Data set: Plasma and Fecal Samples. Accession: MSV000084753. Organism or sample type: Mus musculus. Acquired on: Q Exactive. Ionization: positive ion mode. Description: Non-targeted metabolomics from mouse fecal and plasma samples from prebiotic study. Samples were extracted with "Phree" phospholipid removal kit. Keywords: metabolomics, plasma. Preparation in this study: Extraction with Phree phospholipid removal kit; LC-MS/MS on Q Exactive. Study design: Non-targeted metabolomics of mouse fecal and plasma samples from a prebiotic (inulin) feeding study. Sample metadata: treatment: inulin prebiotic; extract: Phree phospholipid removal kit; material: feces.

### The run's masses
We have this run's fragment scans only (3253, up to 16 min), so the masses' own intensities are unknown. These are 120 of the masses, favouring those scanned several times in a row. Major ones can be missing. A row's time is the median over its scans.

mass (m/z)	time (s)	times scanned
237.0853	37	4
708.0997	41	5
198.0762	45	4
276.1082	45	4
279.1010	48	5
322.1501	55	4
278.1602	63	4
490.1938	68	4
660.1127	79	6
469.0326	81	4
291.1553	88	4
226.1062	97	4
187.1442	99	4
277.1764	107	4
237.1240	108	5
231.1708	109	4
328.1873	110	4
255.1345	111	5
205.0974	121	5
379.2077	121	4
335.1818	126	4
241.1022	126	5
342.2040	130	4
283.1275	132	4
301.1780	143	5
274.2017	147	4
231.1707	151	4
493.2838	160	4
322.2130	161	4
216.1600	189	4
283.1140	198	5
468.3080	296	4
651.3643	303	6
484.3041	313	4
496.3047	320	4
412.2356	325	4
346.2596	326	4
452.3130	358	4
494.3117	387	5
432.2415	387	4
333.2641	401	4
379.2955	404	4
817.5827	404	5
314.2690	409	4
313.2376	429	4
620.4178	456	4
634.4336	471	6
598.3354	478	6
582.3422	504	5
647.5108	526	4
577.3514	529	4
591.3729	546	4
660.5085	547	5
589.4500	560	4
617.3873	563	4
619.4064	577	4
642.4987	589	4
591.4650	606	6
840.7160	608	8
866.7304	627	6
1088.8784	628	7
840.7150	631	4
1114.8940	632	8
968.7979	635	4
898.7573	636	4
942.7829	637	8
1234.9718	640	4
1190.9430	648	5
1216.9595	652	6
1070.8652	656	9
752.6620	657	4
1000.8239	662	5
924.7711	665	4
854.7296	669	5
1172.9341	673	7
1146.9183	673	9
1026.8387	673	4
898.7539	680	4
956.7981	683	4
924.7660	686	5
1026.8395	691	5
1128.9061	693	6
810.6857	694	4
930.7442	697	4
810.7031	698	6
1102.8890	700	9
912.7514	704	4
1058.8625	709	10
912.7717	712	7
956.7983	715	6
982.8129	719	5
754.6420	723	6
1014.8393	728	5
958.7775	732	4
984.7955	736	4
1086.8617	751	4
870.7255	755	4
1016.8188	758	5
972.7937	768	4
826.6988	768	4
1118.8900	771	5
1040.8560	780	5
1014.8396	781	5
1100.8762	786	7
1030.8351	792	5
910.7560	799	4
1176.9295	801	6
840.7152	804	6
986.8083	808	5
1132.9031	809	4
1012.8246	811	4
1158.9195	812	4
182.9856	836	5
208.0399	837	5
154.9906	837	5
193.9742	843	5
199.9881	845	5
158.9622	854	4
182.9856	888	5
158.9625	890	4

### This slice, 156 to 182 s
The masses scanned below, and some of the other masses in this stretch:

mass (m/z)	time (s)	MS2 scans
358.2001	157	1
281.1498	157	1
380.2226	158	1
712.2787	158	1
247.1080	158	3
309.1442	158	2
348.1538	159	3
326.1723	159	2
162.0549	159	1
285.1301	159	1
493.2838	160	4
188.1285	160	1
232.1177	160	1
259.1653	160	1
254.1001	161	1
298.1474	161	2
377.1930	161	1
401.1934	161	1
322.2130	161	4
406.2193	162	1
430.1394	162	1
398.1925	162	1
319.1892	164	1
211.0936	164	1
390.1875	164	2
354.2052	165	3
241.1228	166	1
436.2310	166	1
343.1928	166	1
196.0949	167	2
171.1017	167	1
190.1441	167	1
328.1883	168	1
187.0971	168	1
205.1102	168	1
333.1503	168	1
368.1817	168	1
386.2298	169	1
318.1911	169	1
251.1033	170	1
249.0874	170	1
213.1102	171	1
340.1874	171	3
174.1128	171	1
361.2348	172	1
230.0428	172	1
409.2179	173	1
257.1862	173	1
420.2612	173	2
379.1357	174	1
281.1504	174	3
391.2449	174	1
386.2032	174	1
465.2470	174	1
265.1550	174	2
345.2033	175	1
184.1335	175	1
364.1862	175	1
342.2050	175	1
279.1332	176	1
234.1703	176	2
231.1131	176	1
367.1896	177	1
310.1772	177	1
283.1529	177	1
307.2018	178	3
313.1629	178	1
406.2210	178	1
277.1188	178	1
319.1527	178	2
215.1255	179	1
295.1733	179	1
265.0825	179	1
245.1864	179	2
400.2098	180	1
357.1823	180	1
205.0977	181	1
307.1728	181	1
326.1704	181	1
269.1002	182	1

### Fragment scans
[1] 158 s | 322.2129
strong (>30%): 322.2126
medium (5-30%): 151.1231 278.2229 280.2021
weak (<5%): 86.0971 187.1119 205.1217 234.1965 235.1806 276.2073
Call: Ion formula probably C17H28N3O3+. Confidence 0.77.
Peaks: 86.0971: C5H12N+ | 151.1231: C9H15N2+ | 187.1119: C13H15O+ | 234.1965: C14H24N3+ | 235.1806: C14H23N2O+ | 276.2073: C16H26N3O+ | 278.2229: C16H28N3O+ | 280.2021: C15H26N3O2+ | 322.2126: C17H28N3O3+ (precursor)
Candidates for C17H27N3O3 [M+H]+, with the chance of each: CC(=O)NC(CCCCNCCCCc1cccnc1)C(=O)O (in silico): 0.16 | other: 0.84

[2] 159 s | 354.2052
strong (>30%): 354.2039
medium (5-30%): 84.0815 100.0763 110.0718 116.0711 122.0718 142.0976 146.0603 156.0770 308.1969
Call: C17H28N3O5+; most likely C17H27N3O5 as [M+H]+. No structure assigned. Confidence 0.78.
Peaks: 84.0815: C5H10N+ | 100.0763: C5H10NO+ | 110.0718: C5H8N3+ | 116.0711: C5H10NO2+ | 122.0718: C6H8N3+ | 142.0976: C6H12N3O+ | 146.0603: C9H8NO+ | 156.0770: C6H10N3O2+ | 308.1969: C16H26N3O3+ | 354.2039: C17H28N3O5+ (precursor)

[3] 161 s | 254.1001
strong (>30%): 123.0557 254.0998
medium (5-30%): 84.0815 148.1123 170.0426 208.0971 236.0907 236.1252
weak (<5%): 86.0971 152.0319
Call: Ion formula C10H17NNaO5+; adduct and structure open. This ion alone may not settle the call.

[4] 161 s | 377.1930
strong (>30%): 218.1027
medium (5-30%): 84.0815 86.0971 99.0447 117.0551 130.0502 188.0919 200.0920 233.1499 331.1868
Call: C16H29N2O8+; most likely C16H28N2O8 as [M+H]+. No structure assigned. Confidence 0.96. Likely class: Carboxylic acids and derivatives.
Peaks: 84.0815: C5H10N+ | 86.0971: C5H12N+ | 99.0447: C5H7O2+ | 117.0551: C5H9O3+ | 130.0502: C5H8NO3+ | 188.0919: C8H14NO4+ | 200.0920: C9H14NO4+ | 218.1027: C9H16NO5+ | 233.1499: C10H21N2O4+ | 331.1868: C15H27N2O6+

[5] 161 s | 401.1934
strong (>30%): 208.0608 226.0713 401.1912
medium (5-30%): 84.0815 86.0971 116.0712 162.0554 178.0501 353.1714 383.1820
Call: Fragments with one fitting formula: 116.0712 C5H10NO2+, 86.0971 C5H12N+, 84.0815 C5H10N+. Formula candidates: C18H29N2O8+, score 0.34.

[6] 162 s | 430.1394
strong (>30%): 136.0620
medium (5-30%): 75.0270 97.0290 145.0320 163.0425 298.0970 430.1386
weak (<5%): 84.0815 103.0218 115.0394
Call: C16H24N5O7S+; most likely C16H23N5O7S as [M+H]+. No structure assigned. Confidence 0.89.
Peaks: 75.0270: C3H7S+ | 97.0290: C5H5O2+ | 136.0620: C5H6N5+ | 145.0320: C6H9O2S+ | 163.0425: C6H11O3S+ | 298.0970: C11H16N5O3S+ | 430.1386: C16H24N5O7S+ (precursor)
Candidates for C16H23N5O7S [M+H]+, with the chance of each: CSCC1OC(n2cnc3c(NC4OC(CO)C(O)C4O)ncnc32)C(O)C1O (in silico): 0.20 | other: 0.80

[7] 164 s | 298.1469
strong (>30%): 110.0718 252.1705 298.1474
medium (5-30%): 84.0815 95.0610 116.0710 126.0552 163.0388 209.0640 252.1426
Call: Neutral losses: CH2O2 to 252.1426. Fragments with one fitting formula: 126.0552 C6H8NO2+, 116.0710 C5H10NO2+, 95.0610 C5H7N2+, 84.0815 C5H10N+.

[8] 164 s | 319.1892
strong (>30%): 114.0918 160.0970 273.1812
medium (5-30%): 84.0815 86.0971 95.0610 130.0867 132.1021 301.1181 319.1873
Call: Ion formula probably C14H27N2O6+. Confidence 0.79.
Peaks: 84.0815: C5H10N+ | 86.0971: C5H12N+ | 95.0610: C5H7N2+ | 114.0918: C6H12NO+ | 130.0867: C6H12NO2+ | 132.1021: C6H14NO2+ | 160.0970: C7H14NO3+ | 273.1812: C13H25N2O4+ | 319.1873: C14H27N2O6+ (precursor)

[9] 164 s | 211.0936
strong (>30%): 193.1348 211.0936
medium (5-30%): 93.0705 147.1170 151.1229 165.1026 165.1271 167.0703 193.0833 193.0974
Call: Neutral losses: H2O to 193.0833. Fragments with one fitting formula: 165.1026 C9H13N2O+.

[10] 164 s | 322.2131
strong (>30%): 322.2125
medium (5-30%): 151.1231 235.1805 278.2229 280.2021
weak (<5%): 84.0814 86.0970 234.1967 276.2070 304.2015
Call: Ion formula probably C17H28N3O3+. Confidence 0.77.
Peaks: 84.0814: C5H10N+ | 86.0970: C5H12N+ | 151.1231: C9H15N2+ | 234.1967: C14H24N3+ | 235.1805: C14H23N2O+ | 276.2070: C16H26N3O+ | 278.2229: C16H28N3O+ | 280.2021: C15H26N3O2+ | 304.2015: C17H26N3O2+ | 322.2125: C17H28N3O3+ (precursor)
Candidates for C17H27N3O3 [M+H]+, with the chance of each: CC(=O)NC(CCCCNCCCCc1cccnc1)C(=O)O (in silico): 0.16 | other: 0.84

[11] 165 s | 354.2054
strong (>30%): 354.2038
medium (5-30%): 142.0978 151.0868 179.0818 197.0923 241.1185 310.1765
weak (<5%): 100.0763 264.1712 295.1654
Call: Ion formula probably C17H28N3O5+. Confidence 0.78.
Peaks: 100.0763: C5H10NO+ | 142.0978: C6H12N3O+ | 151.0868: C8H11N2O+ | 179.0818: C9H11N2O2+ | 197.0923: C9H13N2O3+ | 241.1185: C11H17N2O4+ | 264.1712: C14H22N3O2+ | 295.1654: C15H23N2O4+ | 310.1765: C15H24N3O4+ | 354.2038: C17H28N3O5+ (precursor)

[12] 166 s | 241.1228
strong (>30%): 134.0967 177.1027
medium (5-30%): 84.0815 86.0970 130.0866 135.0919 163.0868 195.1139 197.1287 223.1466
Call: Fragments with one fitting formula: 135.0919 C8H11N2+, 134.0967 C9H12N+, 86.0970 C5H12N+, 84.0815 C5H10N+.

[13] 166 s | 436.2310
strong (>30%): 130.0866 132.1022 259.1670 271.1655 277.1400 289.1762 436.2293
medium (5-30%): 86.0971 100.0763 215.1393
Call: Fragments with one fitting formula: 132.1022 C6H14NO2+, 130.0866 C6H12NO2+, 100.0763 C5H10NO+, 86.0971 C5H12N+.

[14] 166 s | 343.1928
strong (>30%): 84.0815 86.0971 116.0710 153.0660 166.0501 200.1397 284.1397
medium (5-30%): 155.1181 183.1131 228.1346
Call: Fragments with one fitting formula: 116.0710 C5H10NO2+, 86.0971 C5H12N+, 84.0815 C5H10N+.

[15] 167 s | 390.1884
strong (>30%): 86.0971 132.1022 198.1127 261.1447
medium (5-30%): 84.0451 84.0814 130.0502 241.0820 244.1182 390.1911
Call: C16H28N3O8+; most likely C16H27N3O8 as [M+H]+. No structure assigned. Confidence 0.99. Likely class: Carboxylic acids and derivatives.
Peaks: 84.0451: C4H6NO+ | 84.0814: C5H10N+ | 86.0971: C5H12N+ | 130.0502: C5H8NO3+ | 132.1022: C6H14NO2+ | 198.1127: C10H16NO3+ | 241.0820: C10H13N2O5+ | 244.1182: C11H18NO5+ | 261.1447: C11H21N2O5+ | 390.1911: C16H28N3O8+ (precursor)
Candidates for C16H27N3O8 [M+H]+, with the chance of each: CC(C)CC(NC(=O)CCC(NC(=O)CCC(N)C(=O)O)C(=O)O)C(=O)O (in silico): 0.19 | other: 0.81

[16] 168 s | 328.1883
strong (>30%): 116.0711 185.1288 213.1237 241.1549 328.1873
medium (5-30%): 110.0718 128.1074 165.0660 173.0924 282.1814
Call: Ion formula probably C15H26N3O5+. Confidence 0.50.
Peaks: 110.0718: C5H8N3+ | 116.0711: C5H10NO2+ | 128.1074: C7H14NO+ | 165.0660: C8H9N2O2+ | 173.0924: C7H13N2O3+ | 185.1288: C9H17N2O2+ | 213.1237: C10H17N2O3+ | 241.1549: C12H21N2O3+ | 282.1814: C14H24N3O3+ | 328.1873: C15H26N3O5+ (precursor)

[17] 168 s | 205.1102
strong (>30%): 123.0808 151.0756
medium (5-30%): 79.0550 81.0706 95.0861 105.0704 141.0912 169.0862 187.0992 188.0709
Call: Neutral losses: H2O to 187.0992. Fragments with one fitting formula: 95.0861 C7H11+, 81.0706 C6H9+.

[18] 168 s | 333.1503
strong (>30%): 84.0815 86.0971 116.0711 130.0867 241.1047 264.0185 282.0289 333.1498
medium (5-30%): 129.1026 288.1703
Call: Fragments with one fitting formula: 130.0867 C6H12NO2+, 129.1026 C6H13N2O+, 116.0711 C5H10NO2+, 86.0971 C5H12N+, 84.0815 C5H10N+.

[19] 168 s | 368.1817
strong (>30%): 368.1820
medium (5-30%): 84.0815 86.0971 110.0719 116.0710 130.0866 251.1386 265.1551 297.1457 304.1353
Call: C17H26N3O6+; most likely C17H25N3O6 as [M+H]+. No structure assigned. Confidence 0.89.
Peaks: 84.0815: C5H10N+ | 86.0971: C5H12N+ | 110.0719: C5H8N3+ | 116.0710: C5H10NO2+ | 130.0866: C6H12NO2+ | 251.1386: C13H19N2O3+ | 265.1551: C14H21N2O3+ | 297.1457: C14H21N2O5+ | 368.1820: C17H26N3O6+ (precursor)

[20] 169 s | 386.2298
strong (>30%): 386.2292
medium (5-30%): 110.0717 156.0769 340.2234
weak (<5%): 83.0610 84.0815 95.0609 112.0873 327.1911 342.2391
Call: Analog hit: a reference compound | CCCCCC(C)NC(Cc1cnc[nH]1)C(=O)O | [M+H]+ | delta +132.0423 | +C5H8O4. That gives C18H31N3O6 ([M+H]+). The scaffold is a hypothesis.
Peaks: 83.0610: C4H7N2+ | 95.0609: C5H7N2+ | 110.0717: C5H8N3+ | 112.0873: C5H10N3+ | 156.0769: C6H10N3O2+ | 340.2234: C17H30N3O4+ | 342.2391: C17H32N3O4+ | 386.2292: C18H32N3O6+ (precursor)

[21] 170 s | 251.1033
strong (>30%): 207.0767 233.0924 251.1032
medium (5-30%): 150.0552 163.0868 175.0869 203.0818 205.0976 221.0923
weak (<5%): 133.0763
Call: Ion formula C12H15N2O4+; adduct and structure open. Confidence 0.99.
Peaks: 133.0763: C8H9N2+ | 150.0552: C8H8NO2+ | 163.0868: C9H11N2O+ | 175.0869: C10H11N2O+ | 203.0818: C11H11N2O2+ | 205.0976: C11H13N2O2+ | 207.0767: C10H11N2O3+ | 221.0923: C11H13N2O3+ | 233.0924: C12H13N2O3+ | 251.1032: C12H15N2O4+ (precursor)

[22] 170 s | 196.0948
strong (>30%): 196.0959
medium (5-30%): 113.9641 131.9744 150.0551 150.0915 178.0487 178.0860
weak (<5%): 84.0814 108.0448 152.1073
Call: Ion formula C8H15NNaO3+; adduct and structure open. This ion alone may not settle the call.

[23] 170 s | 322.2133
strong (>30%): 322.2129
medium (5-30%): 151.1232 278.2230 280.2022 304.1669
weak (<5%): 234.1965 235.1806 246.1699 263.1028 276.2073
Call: Ion formula probably C17H28N3O3+. This scan alone may not settle the call. Confidence 0.76.
Peaks: 151.1232: C9H15N2+ | 234.1965: C14H24N3+ | 235.1806: C14H23N2O+ | 276.2073: C16H26N3O+ | 278.2230: C16H28N3O+ | 280.2022: C15H26N3O2+ | 322.2129: C17H28N3O3+ (precursor)
Candidates for C17H27N3O3 [M+H]+, with the chance of each: CC(=O)NC(CCCCNCCCCc1cccnc1)C(=O)O (in silico): 0.12 | other: 0.88

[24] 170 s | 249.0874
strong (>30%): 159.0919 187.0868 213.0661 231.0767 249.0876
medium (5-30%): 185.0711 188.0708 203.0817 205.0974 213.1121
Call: C12H13N2O4+; most likely C12H12N2O4 as [M+H]+. No structure assigned. Confidence 0.88.
Peaks: 159.0919: C10H11N2+ | 185.0711: C11H9N2O+ | 187.0868: C11H11N2O+ | 188.0708: C11H10NO2+ | 203.0817: C11H11N2O2+ | 205.0974: C11H13N2O2+ | 213.0661: C12H9N2O2+ | 231.0767: C12H11N2O3+ | 249.0876: C12H13N2O4+ (precursor)

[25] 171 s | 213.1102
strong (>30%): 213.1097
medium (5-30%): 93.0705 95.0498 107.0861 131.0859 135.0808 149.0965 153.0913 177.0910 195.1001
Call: Neutral losses: H2O to 195.1001.

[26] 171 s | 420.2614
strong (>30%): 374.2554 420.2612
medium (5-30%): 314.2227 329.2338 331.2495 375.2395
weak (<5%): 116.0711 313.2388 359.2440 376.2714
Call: Neutral losses: CO2 to 376.2714, CH3NO to 375.2395, CH2O2 to 374.2554. Fragments with one fitting formula: 116.0711 C5H10NO2+. Formula candidates: C20H38NO8+, score 0.27.

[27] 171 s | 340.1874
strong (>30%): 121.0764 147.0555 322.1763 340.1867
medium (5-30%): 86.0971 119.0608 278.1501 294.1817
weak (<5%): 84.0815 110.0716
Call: C16H26N3O5+; most likely C16H25N3O5 as [M+H]+. No structure assigned. Confidence 0.87. Likely class: Carboxylic acids and derivatives.
Peaks: 84.0815: C5H10N+ | 86.0971: C5H12N+ | 110.0716: C5H8N3+ | 119.0608: C7H7N2+ | 121.0764: C7H9N2+ | 147.0555: C8H7N2O+ | 278.1501: C14H20N3O3+ | 294.1817: C15H24N3O3+ | 322.1763: C16H24N3O4+ | 340.1867: C16H26N3O5+ (precursor)

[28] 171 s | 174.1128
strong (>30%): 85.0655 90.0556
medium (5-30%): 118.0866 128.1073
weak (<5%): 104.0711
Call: C8H16NO3+; most likely C8H15NO3 as [M+H]+. No structure assigned. This scan alone may not settle the call. Confidence 0.83.
Peaks: 85.0655: C5H9O+ | 90.0556: C3H8NO2+ | 118.0866: C5H12NO2+ | 128.1073: C7H14NO+
Candidates for C8H15NO3 [M+H]+, with the chance of each: 3-methyl-2-(propanoylamino)butanoic acid, CCC(=O)NC(C(=O)O)C(C)C: 0.07 | 2-(propanoylamino)pentanoic acid, CCCC(NC(=O)CC)C(=O)O: 0.03 | other: 0.90

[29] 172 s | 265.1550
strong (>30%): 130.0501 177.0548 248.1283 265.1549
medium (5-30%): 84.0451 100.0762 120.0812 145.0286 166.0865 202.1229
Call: Ion formula C14H21N2O3+; adduct and structure open. Confidence 1.00. Likely class: Cinnamic acids and derivatives.
Peaks: 84.0451: C4H6NO+ | 100.0762: C5H10NO+ | 120.0812: C8H10N+ | 130.0501: C5H8NO3+ | 145.0286: C9H5O2+ | 166.0865: C9H12NO2+ | 177.0548: C10H9O3+ | 202.1229: C13H16NO+ | 248.1283: C14H18NO3+ | 265.1549: C14H21N2O3+ (precursor)

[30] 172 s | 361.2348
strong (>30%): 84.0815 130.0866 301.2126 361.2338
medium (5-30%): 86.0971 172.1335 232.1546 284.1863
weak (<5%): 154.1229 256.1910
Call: C17H33N2O6+; most likely C17H32N2O6 as [M+H]+. No structure assigned. Confidence 0.92. Likely class: Carboxylic acids and derivatives.
Peaks: 84.0815: C5H10N+ | 86.0971: C5H12N+ | 130.0866: C6H12NO2+ | 154.1229: C9H16NO+ | 172.1335: C9H18NO2+ | 232.1546: C11H22NO4+ | 256.1910: C14H26NO3+ | 284.1863: C15H26NO4+ | 301.2126: C15H29N2O4+ | 361.2338: C17H33N2O6+ (precursor)

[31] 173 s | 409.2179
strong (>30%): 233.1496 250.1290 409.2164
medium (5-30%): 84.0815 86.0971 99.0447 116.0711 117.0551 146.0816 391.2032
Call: Fragments with one fitting formula: 146.0816 C6H12NO3+, 117.0551 C5H9O3+, 116.0711 C5H10NO2+, 99.0447 C5H7O2+, 86.0971 C5H12N+, 84.0815 C5H10N+. Formula candidates: C17H33N2O9+, score 0.38.

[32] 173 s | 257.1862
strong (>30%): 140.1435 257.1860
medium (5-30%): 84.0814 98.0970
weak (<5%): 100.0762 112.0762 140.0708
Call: C13H25N2O3+; most likely C13H24N2O3 as [M+H]+. No structure assigned. Confidence 0.96.
Peaks: 84.0814: C5H10N+ | 98.0970: C6H12N+ | 140.1435: C9H18N+ | 257.1860: C13H25N2O3+ (precursor)

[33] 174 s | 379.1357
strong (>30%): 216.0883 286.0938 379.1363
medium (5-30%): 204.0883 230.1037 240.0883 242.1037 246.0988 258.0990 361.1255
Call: C15H19N6O6+; most likely C15H18N6O6 as [M+H]+. No structure assigned. Confidence 0.91.
Peaks: 204.0883: C9H10N5O+ | 216.0883: C10H10N5O+ | 286.0938: C13H12N5O3+ | 361.1255: C15H17N6O5+ | 379.1363: C15H19N6O6+ (precursor)
Candidates for C15H18N6O6 [M+H]+, with the chance of each: COC(=O)NC(C(=O)O)C(O)Cc1c(C)nc2n(C)c3nc[nH]c3c(=O)n12 (in silico): 0.22 | other: 0.78

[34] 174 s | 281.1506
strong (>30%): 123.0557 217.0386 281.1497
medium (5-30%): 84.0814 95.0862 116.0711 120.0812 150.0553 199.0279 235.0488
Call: Ion formula probably C14H21N2O4+. This scan alone may not settle the call. Confidence 0.61.
Peaks: 84.0814: C5H10N+ | 95.0862: C7H11+ | 116.0711: C5H10NO2+ | 120.0812: C8H10N+ | 123.0557: C6H7N2O+ | 150.0553: C8H8NO2+ | 281.1497: C14H21N2O4+ (precursor)

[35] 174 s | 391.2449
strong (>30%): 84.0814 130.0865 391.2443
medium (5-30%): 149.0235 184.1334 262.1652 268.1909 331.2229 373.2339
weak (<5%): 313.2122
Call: C18H35N2O7+; most likely C18H34N2O7 as [M+H]+. No structure assigned. Confidence 0.98. Likely class: Carboxylic acids and derivatives.
Peaks: 84.0814: C5H10N+ | 130.0865: C6H12NO2+ | 149.0235: C8H5O3+ | 184.1334: C10H18NO2+ | 262.1652: C12H24NO5+ | 268.1909: C15H26NO3+ | 313.2122: C16H29N2O4+ | 331.2229: C16H31N2O5+ | 373.2339: C18H33N2O6+ | 391.2443: C18H35N2O7+ (precursor)

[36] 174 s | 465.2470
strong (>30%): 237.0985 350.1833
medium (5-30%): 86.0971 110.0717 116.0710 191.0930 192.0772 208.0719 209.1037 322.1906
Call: Ion formula probably C21H33N6O6+. Confidence 0.59.
Peaks: 86.0971: C5H12N+ | 110.0717: C5H8N3+ | 116.0710: C5H10NO2+ | 191.0930: C9H11N4O+ | 192.0772: C9H10N3O2+ | 208.0719: C9H10N3O3+ | 209.1037: C9H13N4O2+ | 237.0985: C10H13N4O3+ | 350.1833: C16H24N5O4+

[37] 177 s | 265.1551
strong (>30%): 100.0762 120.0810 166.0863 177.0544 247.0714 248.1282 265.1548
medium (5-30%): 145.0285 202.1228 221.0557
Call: Tentatively 2-(5-aminopentanoylamino)-3-phenylpropanoic acid, NCCCCC(=O)NC(Cc1ccccc1)C(=O)O (C14H20N2O3, [M+H]+). Confidence 0.54.
Peaks: 100.0762: C5H10NO+ | 120.0810: C8H10N+ | 145.0285: C9H5O2+ | 166.0863: C9H12NO2+ | 177.0544: C10H9O3+ | 202.1228: C13H16NO+ | 248.1282: C14H18NO3+ | 265.1548: C14H21N2O3+ (precursor)
Candidates for C14H20N2O3 [M+H]+, with the chance of each: 2-(5-aminopentanoylamino)-3-phenylpropanoic acid, NCCCCC(=O)NC(Cc1ccccc1)C(=O)O: 0.54 | other: 0.46

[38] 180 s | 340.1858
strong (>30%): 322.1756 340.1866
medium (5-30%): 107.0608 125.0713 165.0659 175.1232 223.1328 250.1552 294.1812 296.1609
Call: Neutral losses: H2O to 322.1756, CH2O2 to 294.1812. Formula candidates: C16H26N3O5+, score 0.83. Top candidate: [M+H]+ of C16H25N3O5. Under C16H26N3O5+: fragments: 322.1756 C16H24N3O4+, 296.1609 C14H22N3O4+, 294.1812 C15H24N3O3+, 250.1552 C13H20N3O2+, 223.1328 C13H19O3+, 175.1232 C11H15N2+, 165.0659 C8H9N2O2+, 125.0713 C6H9N2O+, 107.0608 C6H7N2+.

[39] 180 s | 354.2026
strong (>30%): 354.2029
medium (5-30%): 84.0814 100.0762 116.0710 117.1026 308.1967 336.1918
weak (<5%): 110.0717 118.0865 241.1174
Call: Ion formula C17H28N3O5+; adduct and structure open. Confidence 0.99.
Peaks: 84.0814: C5H10N+ | 100.0762: C5H10NO+ | 110.0717: C5H8N3+ | 116.0710: C5H10NO2+ | 117.1026: C5H13N2O+ | 118.0865: C5H12NO2+ | 308.1967: C16H26N3O3+ | 336.1918: C17H26N3O4+ | 354.2029: C17H28N3O5+ (precursor)

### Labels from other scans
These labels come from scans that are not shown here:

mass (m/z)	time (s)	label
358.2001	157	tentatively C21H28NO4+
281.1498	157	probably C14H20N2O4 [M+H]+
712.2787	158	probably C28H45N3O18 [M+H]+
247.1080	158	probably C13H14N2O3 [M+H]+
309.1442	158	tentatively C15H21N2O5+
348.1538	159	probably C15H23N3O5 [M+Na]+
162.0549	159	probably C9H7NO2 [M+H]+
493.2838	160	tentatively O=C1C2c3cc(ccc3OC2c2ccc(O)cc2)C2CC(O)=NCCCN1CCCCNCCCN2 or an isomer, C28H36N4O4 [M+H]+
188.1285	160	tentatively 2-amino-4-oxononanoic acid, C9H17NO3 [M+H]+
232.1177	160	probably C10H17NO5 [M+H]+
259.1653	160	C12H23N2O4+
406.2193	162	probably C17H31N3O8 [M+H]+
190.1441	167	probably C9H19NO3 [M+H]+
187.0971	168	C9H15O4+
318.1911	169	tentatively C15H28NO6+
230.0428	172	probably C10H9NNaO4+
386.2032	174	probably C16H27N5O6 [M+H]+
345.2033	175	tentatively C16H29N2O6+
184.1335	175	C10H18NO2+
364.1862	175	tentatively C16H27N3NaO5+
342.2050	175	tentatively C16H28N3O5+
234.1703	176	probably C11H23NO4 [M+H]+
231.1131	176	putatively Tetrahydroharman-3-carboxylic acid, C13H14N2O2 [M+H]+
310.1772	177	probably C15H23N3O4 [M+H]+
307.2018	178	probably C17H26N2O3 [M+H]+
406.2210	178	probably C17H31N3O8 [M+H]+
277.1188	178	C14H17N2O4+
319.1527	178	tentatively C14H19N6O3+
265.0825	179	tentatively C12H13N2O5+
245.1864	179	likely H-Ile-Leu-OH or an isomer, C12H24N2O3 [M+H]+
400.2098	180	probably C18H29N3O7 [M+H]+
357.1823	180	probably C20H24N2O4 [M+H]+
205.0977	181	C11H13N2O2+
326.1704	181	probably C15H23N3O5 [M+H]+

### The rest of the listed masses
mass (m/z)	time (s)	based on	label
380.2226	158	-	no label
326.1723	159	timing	probably [M+H]+ of the molecule that gives 348.1538 (C15H23N3O5)
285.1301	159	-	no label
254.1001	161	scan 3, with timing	probably [M+Na]+ of the molecule that gives 232.1177 (C10H17NO5)
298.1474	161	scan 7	no label
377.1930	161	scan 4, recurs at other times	probably C16H28N2O8 [M+H]+ (perhaps background, or a peak's tail)
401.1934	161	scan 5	no label
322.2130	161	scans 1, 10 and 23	tentatively C17H28N3O3+
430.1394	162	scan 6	probably C16H23N5O7S [M+H]+
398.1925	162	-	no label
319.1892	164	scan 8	tentatively C14H27N2O6+
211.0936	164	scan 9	no label
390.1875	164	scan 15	probably C16H27N3O8 [M+H]+
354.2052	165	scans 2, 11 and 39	probably C17H27N3O5 [M+H]+
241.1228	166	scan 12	no label
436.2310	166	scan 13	no label
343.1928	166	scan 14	no label
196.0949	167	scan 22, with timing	probably [M+Na]+ of the molecule that gives 174.1128 (C8H15NO3)
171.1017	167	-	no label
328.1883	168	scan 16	tentatively C15H26N3O5+
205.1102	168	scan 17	no label
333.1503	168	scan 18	no label
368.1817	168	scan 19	probably C17H25N3O6 [M+H]+
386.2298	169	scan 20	probably C18H31N3O6 [M+H]+
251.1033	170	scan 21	C12H15N2O4+
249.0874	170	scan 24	probably C12H12N2O4 [M+H]+
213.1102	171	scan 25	no label
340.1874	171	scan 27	probably C16H25N3O5 [M+H]+
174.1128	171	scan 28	probably C8H15NO3 [M+H]+
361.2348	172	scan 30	probably C17H32N2O6 [M+H]+
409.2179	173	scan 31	no label
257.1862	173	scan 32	probably C13H24N2O3 [M+H]+
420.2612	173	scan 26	no label
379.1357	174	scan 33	probably C15H18N6O6 [M+H]+
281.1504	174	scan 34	tentatively C14H21N2O4+
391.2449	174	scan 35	probably C18H34N2O7 [M+H]+
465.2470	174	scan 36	tentatively C21H33N6O6+
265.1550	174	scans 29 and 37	tentatively 2-(5-aminopentanoylamino)-3-phenylpropanoic acid, C14H20N2O3 [M+H]+
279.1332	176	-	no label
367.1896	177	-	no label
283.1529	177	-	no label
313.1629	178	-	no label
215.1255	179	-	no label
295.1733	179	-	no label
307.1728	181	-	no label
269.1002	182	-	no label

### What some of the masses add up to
- At 159 s, 2 masses probably come from one molecule, C15H23N3O5: 348.1538 [M+Na]+ and 326.1723 [M+H]+.
- At 160 s, 2 masses probably come from one molecule, C10H17NO5: 232.1177 [M+H]+ and 254.1001 [M+Na]+.
- At 171 s, 2 masses probably come from one molecule, C8H15NO3: 174.1128 [M+H]+ and 196.0949 [M+Na]+.